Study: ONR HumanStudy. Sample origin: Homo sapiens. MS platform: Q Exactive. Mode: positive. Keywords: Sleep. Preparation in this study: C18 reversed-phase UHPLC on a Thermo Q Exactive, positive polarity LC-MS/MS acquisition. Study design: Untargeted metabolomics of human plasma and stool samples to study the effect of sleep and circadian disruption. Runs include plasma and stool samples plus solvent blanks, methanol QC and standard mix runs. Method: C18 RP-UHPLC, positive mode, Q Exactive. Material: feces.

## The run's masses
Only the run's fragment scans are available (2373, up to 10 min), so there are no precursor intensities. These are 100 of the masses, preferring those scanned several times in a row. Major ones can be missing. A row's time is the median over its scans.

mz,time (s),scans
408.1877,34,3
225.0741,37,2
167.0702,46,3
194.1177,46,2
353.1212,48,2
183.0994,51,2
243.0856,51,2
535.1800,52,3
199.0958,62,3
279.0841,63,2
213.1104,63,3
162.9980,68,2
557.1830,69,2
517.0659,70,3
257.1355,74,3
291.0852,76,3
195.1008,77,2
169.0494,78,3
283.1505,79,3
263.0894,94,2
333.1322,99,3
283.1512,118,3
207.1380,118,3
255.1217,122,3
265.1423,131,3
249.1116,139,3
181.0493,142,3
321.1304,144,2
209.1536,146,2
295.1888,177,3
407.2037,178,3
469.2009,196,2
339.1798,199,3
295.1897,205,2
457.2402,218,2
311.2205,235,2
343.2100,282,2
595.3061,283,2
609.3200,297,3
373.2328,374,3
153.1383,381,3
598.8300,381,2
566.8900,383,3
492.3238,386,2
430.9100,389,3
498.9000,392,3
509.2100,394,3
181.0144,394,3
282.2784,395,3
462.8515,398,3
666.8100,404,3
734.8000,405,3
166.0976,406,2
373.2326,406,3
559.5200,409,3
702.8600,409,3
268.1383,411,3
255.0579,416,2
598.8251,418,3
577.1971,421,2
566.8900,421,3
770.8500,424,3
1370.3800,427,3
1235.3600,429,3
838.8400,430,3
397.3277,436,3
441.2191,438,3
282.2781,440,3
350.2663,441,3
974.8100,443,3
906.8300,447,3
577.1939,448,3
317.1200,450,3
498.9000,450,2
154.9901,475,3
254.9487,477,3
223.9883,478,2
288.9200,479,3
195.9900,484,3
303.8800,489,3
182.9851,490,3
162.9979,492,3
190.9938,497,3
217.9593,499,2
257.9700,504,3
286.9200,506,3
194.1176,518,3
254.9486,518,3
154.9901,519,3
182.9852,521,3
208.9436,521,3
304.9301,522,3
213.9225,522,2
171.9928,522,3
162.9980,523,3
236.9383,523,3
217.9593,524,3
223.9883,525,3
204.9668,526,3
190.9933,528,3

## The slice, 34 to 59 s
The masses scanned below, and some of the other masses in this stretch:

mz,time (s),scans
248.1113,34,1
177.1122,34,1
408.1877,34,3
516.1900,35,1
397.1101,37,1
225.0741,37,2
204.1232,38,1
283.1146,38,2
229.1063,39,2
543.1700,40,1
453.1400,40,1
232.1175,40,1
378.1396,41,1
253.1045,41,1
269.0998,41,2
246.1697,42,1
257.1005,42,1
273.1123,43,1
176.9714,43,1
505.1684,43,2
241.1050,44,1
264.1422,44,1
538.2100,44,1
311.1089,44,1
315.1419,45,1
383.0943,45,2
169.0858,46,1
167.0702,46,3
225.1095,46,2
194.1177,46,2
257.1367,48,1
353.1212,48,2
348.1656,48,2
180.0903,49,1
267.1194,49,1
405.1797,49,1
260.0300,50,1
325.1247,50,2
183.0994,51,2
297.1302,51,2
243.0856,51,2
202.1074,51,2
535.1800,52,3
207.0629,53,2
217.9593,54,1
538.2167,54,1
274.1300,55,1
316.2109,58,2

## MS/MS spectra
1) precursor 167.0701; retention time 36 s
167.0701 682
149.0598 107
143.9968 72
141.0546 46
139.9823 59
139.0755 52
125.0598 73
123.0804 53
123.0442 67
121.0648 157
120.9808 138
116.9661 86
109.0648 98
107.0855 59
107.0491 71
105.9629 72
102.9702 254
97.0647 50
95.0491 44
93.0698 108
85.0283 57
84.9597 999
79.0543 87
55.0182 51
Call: Ion formula C9H11O3+; adduct and structure open. Much of the strong signal is not assigned to this ion.

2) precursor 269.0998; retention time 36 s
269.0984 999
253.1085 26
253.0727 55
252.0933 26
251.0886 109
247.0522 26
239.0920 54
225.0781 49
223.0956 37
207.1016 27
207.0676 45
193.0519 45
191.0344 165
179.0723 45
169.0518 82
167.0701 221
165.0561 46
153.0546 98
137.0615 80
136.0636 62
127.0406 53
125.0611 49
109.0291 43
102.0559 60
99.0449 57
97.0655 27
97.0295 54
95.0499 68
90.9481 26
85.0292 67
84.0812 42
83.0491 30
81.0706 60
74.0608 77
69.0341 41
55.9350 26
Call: Mass differences fit H2O to 251.0886, CH2O2 to 223.0956. Low-mass fragments fit 102.0559 C4H8NO2+, 99.0449 C5H7O2+, 97.0295 C5H5O2+, 85.0292 C4H5O2+, 84.0812 C5H10N+, 81.0706 C6H9+, 74.0608 C3H8NO+.

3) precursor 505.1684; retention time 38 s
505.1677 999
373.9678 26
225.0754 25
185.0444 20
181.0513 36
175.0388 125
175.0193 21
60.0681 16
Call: C23H30NaO11+; most likely C23H30O11 as [M+Na]+. No structure assigned. A better scan would help confirm this.
Annotated peaks:
175.0388 C10H7O3+
185.0444 C8H9O5+
225.0754 C11H13O5+
505.1677 C23H30NaO11+ precursor
Ranked candidates for C23H30O11 [M+Na]+:
COc1cc(C(CO)C(O)c2ccc(OC3OC(CO)C(O)C(O)C3O)c(OC)c2)ccc1O, p=12%
something else, p=88%

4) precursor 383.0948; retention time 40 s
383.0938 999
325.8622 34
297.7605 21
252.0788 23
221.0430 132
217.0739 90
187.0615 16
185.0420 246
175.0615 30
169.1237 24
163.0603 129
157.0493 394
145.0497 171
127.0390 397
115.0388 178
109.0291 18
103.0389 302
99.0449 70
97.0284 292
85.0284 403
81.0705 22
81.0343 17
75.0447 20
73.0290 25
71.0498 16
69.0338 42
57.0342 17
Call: C15H20NaO10+; most likely C15H20O10 as [M+Na]+. No structure assigned.
Annotated peaks:
57.0342 C3H5O+
69.0338 C4H5O+
71.0498 C4H7O+
73.0290 C3H5O2+
75.0447 C3H7O2+
81.0343 C5H5O+
81.0705 C6H9+
85.0284 C4H5O2+
97.0284 C5H5O2+
99.0449 C5H7O2+
103.0389 C4H7O3+
109.0291 C6H5O2+
115.0388 C5H7O3+
127.0390 C6H7O3+
145.0497 C6H9O4+
157.0493 C7H9O4+
163.0603 C6H11O5+
169.1237 C10H17O2+
175.0615 C7H11O5+
185.0420 C6H10NaO5+
187.0615 C8H11O5+
221.0430 C9H10NaO5+
383.0938 C15H20NaO10+ precursor

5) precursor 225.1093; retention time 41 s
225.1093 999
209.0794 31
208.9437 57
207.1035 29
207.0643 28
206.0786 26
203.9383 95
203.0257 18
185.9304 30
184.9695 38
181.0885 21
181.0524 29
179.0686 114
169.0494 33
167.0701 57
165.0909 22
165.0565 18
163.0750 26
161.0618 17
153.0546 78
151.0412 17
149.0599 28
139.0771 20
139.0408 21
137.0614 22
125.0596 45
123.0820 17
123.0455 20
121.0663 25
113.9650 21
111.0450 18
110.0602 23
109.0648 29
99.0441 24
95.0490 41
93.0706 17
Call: C10H18NaO4+; most likely C10H18O4 as [M+Na]+. No structure assigned.

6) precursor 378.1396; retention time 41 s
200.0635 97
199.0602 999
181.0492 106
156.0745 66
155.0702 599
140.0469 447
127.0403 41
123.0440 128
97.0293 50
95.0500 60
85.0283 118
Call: Elutes with scan 4, and together they fit one molecule, C15H20O10, as [M+Na]+ there and [M+NH4]+ here. Glucosyringic acid, COc1cc(C(=O)O)cc(OC)c1OC1OC(CO)C(O)C(O)C1O or a close isomer (C15H20O10, [M+NH4]+). Class: Tannins.
Annotated peaks:
85.0283 C4H5O2+
95.0500 C6H7O+
97.0293 C5H5O2+
123.0440 C7H7O2+
127.0403 C6H7O3+
155.0702 C8H11O3+
181.0492 C9H9O4+
199.0602 C9H11O5+
Ranked candidates for C15H20O10 [M+NH4]+:
Glucosyringic acid, COc1cc(C(=O)O)cc(OC)c1OC1OC(CO)C(O)C(O)C1O, p=40%
Benzoic acid + 1O, 2MeO, O-Hex, COc1cc(C(=O)OC2OC(CO)C(O)C(O)C2O)cc(OC)c1O, p=12%
something else, p=48%

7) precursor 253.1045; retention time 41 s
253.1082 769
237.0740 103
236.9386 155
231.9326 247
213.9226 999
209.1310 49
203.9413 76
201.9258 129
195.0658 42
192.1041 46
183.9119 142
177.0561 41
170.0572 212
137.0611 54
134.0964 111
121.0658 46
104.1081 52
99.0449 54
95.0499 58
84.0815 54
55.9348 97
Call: Low-mass fragments fit 134.0964 C9H12N+, 84.0815 C5H10N+.

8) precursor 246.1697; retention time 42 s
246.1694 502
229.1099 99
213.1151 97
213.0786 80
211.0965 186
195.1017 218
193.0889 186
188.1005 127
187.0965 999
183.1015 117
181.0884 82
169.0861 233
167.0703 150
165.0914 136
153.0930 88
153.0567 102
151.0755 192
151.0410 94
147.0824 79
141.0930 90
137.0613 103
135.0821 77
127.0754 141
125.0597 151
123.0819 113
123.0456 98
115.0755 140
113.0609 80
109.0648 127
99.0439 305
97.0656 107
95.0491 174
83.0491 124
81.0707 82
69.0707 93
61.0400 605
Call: Best ion formula, uncertain: C12H24NO4+. A better scan would help confirm this.
Annotated peaks:
69.0707 C5H9+
81.0707 C6H9+
83.0491 C5H7O+
95.0491 C6H7O+
97.0656 C6H9O+
99.0439 C5H7O2+
109.0648 C7H9O+
113.0609 C6H9O2+
115.0755 C6H11O2+
125.0597 C7H9O2+
127.0754 C7H11O2+
151.0755 C9H11O2+
165.0914 C10H13O2+
169.0861 C9H13O3+
183.1015 C10H15O3+
187.0965 C9H15O4+
246.1694 C12H24NO4+ precursor

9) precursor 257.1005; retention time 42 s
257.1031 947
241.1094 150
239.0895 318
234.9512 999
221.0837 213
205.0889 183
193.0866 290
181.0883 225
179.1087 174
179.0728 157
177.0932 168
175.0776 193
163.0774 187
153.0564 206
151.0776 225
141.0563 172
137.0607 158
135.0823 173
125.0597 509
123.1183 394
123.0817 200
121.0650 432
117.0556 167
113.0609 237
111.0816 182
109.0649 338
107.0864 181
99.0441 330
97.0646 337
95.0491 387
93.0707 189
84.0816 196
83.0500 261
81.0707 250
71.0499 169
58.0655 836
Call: Mass differences fit H2O to 239.0895, C5H8O4 to 125.0597, C6H10O5 to 95.0491. Low-mass fragments fit 113.0609 C6H9O2+, 111.0816 C7H11O+, 107.0864 C8H11+, 93.0707 C7H9+, 84.0816 C5H10N+, 81.0707 C6H9+, 58.0655 C3H8N+.

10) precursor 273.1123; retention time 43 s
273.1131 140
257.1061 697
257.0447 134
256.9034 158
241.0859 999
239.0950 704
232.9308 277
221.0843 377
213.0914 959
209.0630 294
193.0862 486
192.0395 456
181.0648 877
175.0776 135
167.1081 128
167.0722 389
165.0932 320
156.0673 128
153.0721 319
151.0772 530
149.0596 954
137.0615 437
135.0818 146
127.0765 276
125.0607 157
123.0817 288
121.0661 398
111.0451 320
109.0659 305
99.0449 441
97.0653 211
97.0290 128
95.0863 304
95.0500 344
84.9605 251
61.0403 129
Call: C16H17O4+; most likely C16H16O4 as [M+H]+. No structure assigned.
Annotated peaks:
95.0500 C6H7O+
95.0863 C7H11+
97.0290 C5H5O2+
97.0653 C6H9O+
99.0449 C5H7O2+
109.0659 C7H9O+
111.0451 C6H7O2+
121.0661 C8H9O+
125.0607 C7H9O2+
127.0765 C7H11O2+
149.0596 C9H9O2+
181.0648 C13H9O+
193.0862 C11H13O3+
213.0914 C14H13O2+
241.0859 C15H13O3+
273.1131 C16H17O4+ precursor

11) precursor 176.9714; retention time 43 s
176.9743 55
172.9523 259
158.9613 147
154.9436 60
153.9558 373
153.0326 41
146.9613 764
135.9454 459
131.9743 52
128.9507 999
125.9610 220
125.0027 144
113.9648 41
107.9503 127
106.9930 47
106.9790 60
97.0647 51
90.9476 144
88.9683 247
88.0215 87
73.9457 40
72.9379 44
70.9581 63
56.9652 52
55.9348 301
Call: Likely inorganic or metal-containing ion.

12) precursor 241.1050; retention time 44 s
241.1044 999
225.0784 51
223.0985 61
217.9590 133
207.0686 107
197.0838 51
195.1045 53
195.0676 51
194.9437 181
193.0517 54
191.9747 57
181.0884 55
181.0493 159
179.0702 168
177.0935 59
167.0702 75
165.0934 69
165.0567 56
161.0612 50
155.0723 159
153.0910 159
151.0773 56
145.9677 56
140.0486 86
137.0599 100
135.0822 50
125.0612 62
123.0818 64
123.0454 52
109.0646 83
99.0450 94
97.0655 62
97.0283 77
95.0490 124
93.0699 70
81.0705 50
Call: Best ion formula, uncertain: C12H17O5+. The call may need more than this one scan.

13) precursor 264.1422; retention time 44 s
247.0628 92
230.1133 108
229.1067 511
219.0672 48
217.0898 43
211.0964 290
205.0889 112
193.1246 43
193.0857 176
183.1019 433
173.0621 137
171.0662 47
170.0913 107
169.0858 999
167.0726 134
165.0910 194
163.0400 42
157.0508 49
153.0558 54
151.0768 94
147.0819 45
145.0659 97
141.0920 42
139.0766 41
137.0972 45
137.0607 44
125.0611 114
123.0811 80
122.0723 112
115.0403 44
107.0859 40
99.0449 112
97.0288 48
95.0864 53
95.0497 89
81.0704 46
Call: C11H22NO6+; most likely C11H18O6 as [M+NH4]+. No structure assigned.
Annotated peaks:
81.0704 C6H9+
95.0497 C6H7O+
95.0864 C7H11+
97.0288 C5H5O2+
99.0449 C5H7O2+
107.0859 C8H11+
115.0403 C5H7O3+
125.0611 C7H9O2+
137.0607 C8H9O2+
137.0972 C9H13O+
139.0766 C8H11O2+
141.0920 C8H13O2+
145.0659 C10H9O+
153.0558 C8H9O3+
165.0910 C10H13O2+
169.0858 C9H13O3+
171.0662 C8H11O4+
183.1019 C10H15O3+
193.0857 C11H13O3+
211.0964 C11H15O4+
229.1067 C11H17O5+

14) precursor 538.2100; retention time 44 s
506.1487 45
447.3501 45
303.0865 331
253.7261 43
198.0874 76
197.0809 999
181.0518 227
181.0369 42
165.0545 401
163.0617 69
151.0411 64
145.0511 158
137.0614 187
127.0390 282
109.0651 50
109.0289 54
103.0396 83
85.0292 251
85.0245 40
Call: Ion formula C22H36NO14+; adduct and structure open.
Annotated peaks:
85.0292 C4H5O2+
103.0396 C4H7O3+
109.0289 C6H5O2+
109.0651 C7H9O+
127.0390 C6H7O3+
165.0545 C9H9O3+
197.0809 C10H13O4+

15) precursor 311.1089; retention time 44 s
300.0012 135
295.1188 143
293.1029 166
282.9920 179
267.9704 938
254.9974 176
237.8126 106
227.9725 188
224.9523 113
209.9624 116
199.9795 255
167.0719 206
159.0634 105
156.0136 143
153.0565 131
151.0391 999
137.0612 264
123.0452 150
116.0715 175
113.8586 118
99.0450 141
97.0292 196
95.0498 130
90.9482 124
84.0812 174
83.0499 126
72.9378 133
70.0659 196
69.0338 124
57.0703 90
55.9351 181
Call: Low-mass fragments fit 116.0715 C5H10NO2+, 99.0450 C5H7O2+, 84.0812 C5H10N+, 70.0659 C4H8N+, 57.0703 C4H9+.

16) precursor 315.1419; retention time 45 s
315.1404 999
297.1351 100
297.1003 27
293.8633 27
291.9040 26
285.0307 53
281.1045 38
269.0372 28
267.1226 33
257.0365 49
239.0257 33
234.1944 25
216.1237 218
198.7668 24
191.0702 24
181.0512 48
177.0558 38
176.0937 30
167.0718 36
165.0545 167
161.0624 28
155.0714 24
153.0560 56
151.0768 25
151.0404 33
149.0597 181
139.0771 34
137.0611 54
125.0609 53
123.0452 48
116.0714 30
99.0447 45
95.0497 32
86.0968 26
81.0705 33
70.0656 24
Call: Best ion formula, uncertain: C11H19N6O5+. Another ion of the same compound would help confirm this.
Annotated peaks:
70.0656 C4H8N+
81.0705 C6H9+
86.0968 C5H12N+
95.0497 C6H7O+
99.0447 C5H7O2+
116.0714 C5H10NO2+
123.0452 C7H7O2+
125.0609 C7H9O2+
176.0937 C8H10N5+
315.1404 C11H19N6O5+ precursor

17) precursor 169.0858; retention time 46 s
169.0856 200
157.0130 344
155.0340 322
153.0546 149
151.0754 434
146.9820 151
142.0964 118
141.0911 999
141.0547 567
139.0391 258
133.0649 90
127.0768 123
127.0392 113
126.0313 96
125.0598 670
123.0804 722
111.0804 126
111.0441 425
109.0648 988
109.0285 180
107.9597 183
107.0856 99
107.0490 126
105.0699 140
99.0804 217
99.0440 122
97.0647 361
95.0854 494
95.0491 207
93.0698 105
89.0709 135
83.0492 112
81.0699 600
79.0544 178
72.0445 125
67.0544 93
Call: C9H13O3+; most likely C9H12O3 as [M+H]+. No structure assigned.
Annotated peaks:
67.0544 C5H7+
79.0544 C6H7+
81.0699 C6H9+
83.0492 C5H7O+
93.0698 C7H9+
95.0491 C6H7O+
95.0854 C7H11+
97.0647 C6H9O+
99.0440 C5H7O2+
99.0804 C6H11O+
105.0699 C8H9+
107.0490 C7H7O+
107.0856 C8H11+
109.0285 C6H5O2+
109.0648 C7H9O+
111.0441 C6H7O2+
111.0804 C7H11O+
125.0598 C7H9O2+
127.0392 C6H7O3+
133.0649 C9H9O+
139.0391 C7H7O3+
141.0547 C7H9O3+
141.0911 C8H13O2+
151.0754 C9H11O2+
153.0546 C8H9O3+
169.0856 C9H13O3+ precursor
Ranked candidates for C9H12O3 [M+H]+:
Epoxyoxophorone, CC1(C)CC(=O)C2OC2(C)C1=O, p=23%
1,4,4-trimethyl-7-oxabicyclo[4.1.0]heptane-2,5-dione, CC1(C)CC(=O)C2(C)OC2C1=O, p=5%
something else, p=72%

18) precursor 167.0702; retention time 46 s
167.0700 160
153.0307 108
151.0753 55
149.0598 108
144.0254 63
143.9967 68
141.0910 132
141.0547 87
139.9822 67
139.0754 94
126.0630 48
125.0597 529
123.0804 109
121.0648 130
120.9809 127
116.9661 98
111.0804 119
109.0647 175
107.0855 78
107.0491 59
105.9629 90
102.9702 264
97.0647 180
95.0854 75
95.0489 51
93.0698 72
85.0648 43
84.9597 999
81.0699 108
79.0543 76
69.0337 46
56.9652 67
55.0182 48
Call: Ion formula C9H11O3+; adduct and structure open. Much of the strong signal is not assigned to this ion.

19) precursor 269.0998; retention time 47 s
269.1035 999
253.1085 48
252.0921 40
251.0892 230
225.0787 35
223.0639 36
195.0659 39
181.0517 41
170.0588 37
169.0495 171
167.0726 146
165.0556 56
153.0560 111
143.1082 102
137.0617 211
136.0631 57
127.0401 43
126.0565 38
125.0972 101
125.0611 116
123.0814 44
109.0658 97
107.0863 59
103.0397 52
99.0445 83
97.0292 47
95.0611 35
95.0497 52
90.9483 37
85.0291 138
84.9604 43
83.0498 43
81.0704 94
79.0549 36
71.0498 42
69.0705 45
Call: Mass differences fit H2O to 251.0892. Low-mass fragments fit 125.0611 C7H9O2+, 109.0658 C7H9O+, 107.0863 C8H11+, 95.0611 C5H7N2+, 85.0291 C4H5O2+, 81.0704 C6H9+, 79.0549 C6H7+, 69.0705 C5H9+.

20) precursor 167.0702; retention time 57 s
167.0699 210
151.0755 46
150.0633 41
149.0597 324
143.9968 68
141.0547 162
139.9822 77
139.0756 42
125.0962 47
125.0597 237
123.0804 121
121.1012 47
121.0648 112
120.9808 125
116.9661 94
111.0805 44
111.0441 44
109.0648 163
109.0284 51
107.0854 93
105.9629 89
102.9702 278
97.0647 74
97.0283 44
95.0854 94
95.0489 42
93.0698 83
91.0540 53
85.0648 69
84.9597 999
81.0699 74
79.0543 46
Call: C9H11O3+; most likely C9H10O3 as [M+H]+. No structure assigned. Much of the strong signal is not assigned to this ion.

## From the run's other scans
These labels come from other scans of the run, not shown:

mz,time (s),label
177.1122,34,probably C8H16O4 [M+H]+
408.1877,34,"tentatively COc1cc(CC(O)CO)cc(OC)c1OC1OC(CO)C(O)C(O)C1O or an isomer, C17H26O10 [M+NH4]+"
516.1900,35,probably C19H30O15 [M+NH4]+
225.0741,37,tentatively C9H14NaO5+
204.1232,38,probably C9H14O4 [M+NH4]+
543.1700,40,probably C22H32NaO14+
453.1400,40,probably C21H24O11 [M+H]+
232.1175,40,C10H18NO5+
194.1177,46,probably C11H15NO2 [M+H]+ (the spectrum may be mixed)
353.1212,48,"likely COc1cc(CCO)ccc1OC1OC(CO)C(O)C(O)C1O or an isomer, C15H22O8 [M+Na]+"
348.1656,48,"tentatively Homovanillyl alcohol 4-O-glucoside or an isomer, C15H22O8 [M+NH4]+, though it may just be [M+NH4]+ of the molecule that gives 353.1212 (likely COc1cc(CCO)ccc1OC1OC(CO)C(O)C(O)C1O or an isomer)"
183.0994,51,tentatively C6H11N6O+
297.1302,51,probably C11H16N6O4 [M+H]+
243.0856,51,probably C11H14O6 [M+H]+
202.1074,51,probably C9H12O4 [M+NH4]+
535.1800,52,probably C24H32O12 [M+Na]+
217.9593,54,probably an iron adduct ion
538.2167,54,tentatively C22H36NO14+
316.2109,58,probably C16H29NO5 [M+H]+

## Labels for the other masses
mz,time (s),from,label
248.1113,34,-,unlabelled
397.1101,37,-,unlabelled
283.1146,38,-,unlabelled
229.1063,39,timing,probably [M+H-H2O]+ of the molecule that gives 264.1422 (C11H18O6)
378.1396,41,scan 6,"Glucosyringic acid or an isomer, C15H20O10 [M+NH4]+"
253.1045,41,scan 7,unlabelled
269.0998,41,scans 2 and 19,unlabelled
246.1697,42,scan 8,tentatively C12H24NO4+
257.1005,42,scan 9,unlabelled
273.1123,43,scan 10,probably C16H16O4 [M+H]+
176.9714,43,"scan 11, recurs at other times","probably an inorganic or metal-containing ion (perhaps background, or a peak's tail)"
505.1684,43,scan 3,probably C23H30O11 [M+Na]+
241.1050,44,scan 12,tentatively C12H17O5+
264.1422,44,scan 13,probably C11H18O6 [M+NH4]+
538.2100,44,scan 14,C22H36NO14+
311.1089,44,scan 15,unlabelled
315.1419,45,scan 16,tentatively C11H19N6O5+
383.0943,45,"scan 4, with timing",probably [M+Na]+ of the molecule that gives 378.1396 (Glucosyringic acid or an isomer)
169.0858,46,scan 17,probably C9H12O3 [M+H]+
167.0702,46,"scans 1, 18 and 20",probably C9H10O3 [M+H]+ (the spectrum may be mixed)
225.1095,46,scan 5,probably C10H18O4 [M+Na]+
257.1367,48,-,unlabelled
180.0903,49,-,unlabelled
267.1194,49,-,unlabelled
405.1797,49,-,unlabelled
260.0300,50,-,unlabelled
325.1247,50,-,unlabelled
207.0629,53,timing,probably [M+Na]+ of the molecule that gives 202.1074 (C9H12O4)
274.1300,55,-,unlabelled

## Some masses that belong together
- At 41 s, 2 masses probably come from one molecule, Glucosyringic acid or an isomer (C15H20O10): 378.1396 [M+NH4]+ and 383.0943 [M+Na]+.
- At 44 s, 2 masses probably come from one molecule, C11H18O6: 264.1422 [M+NH4]+ and 229.1063 [M+H-H2O]+.
- At 51 s, 2 masses probably come from one molecule, C9H12O4: 202.1074 [M+NH4]+ and 207.0629 [M+Na]+.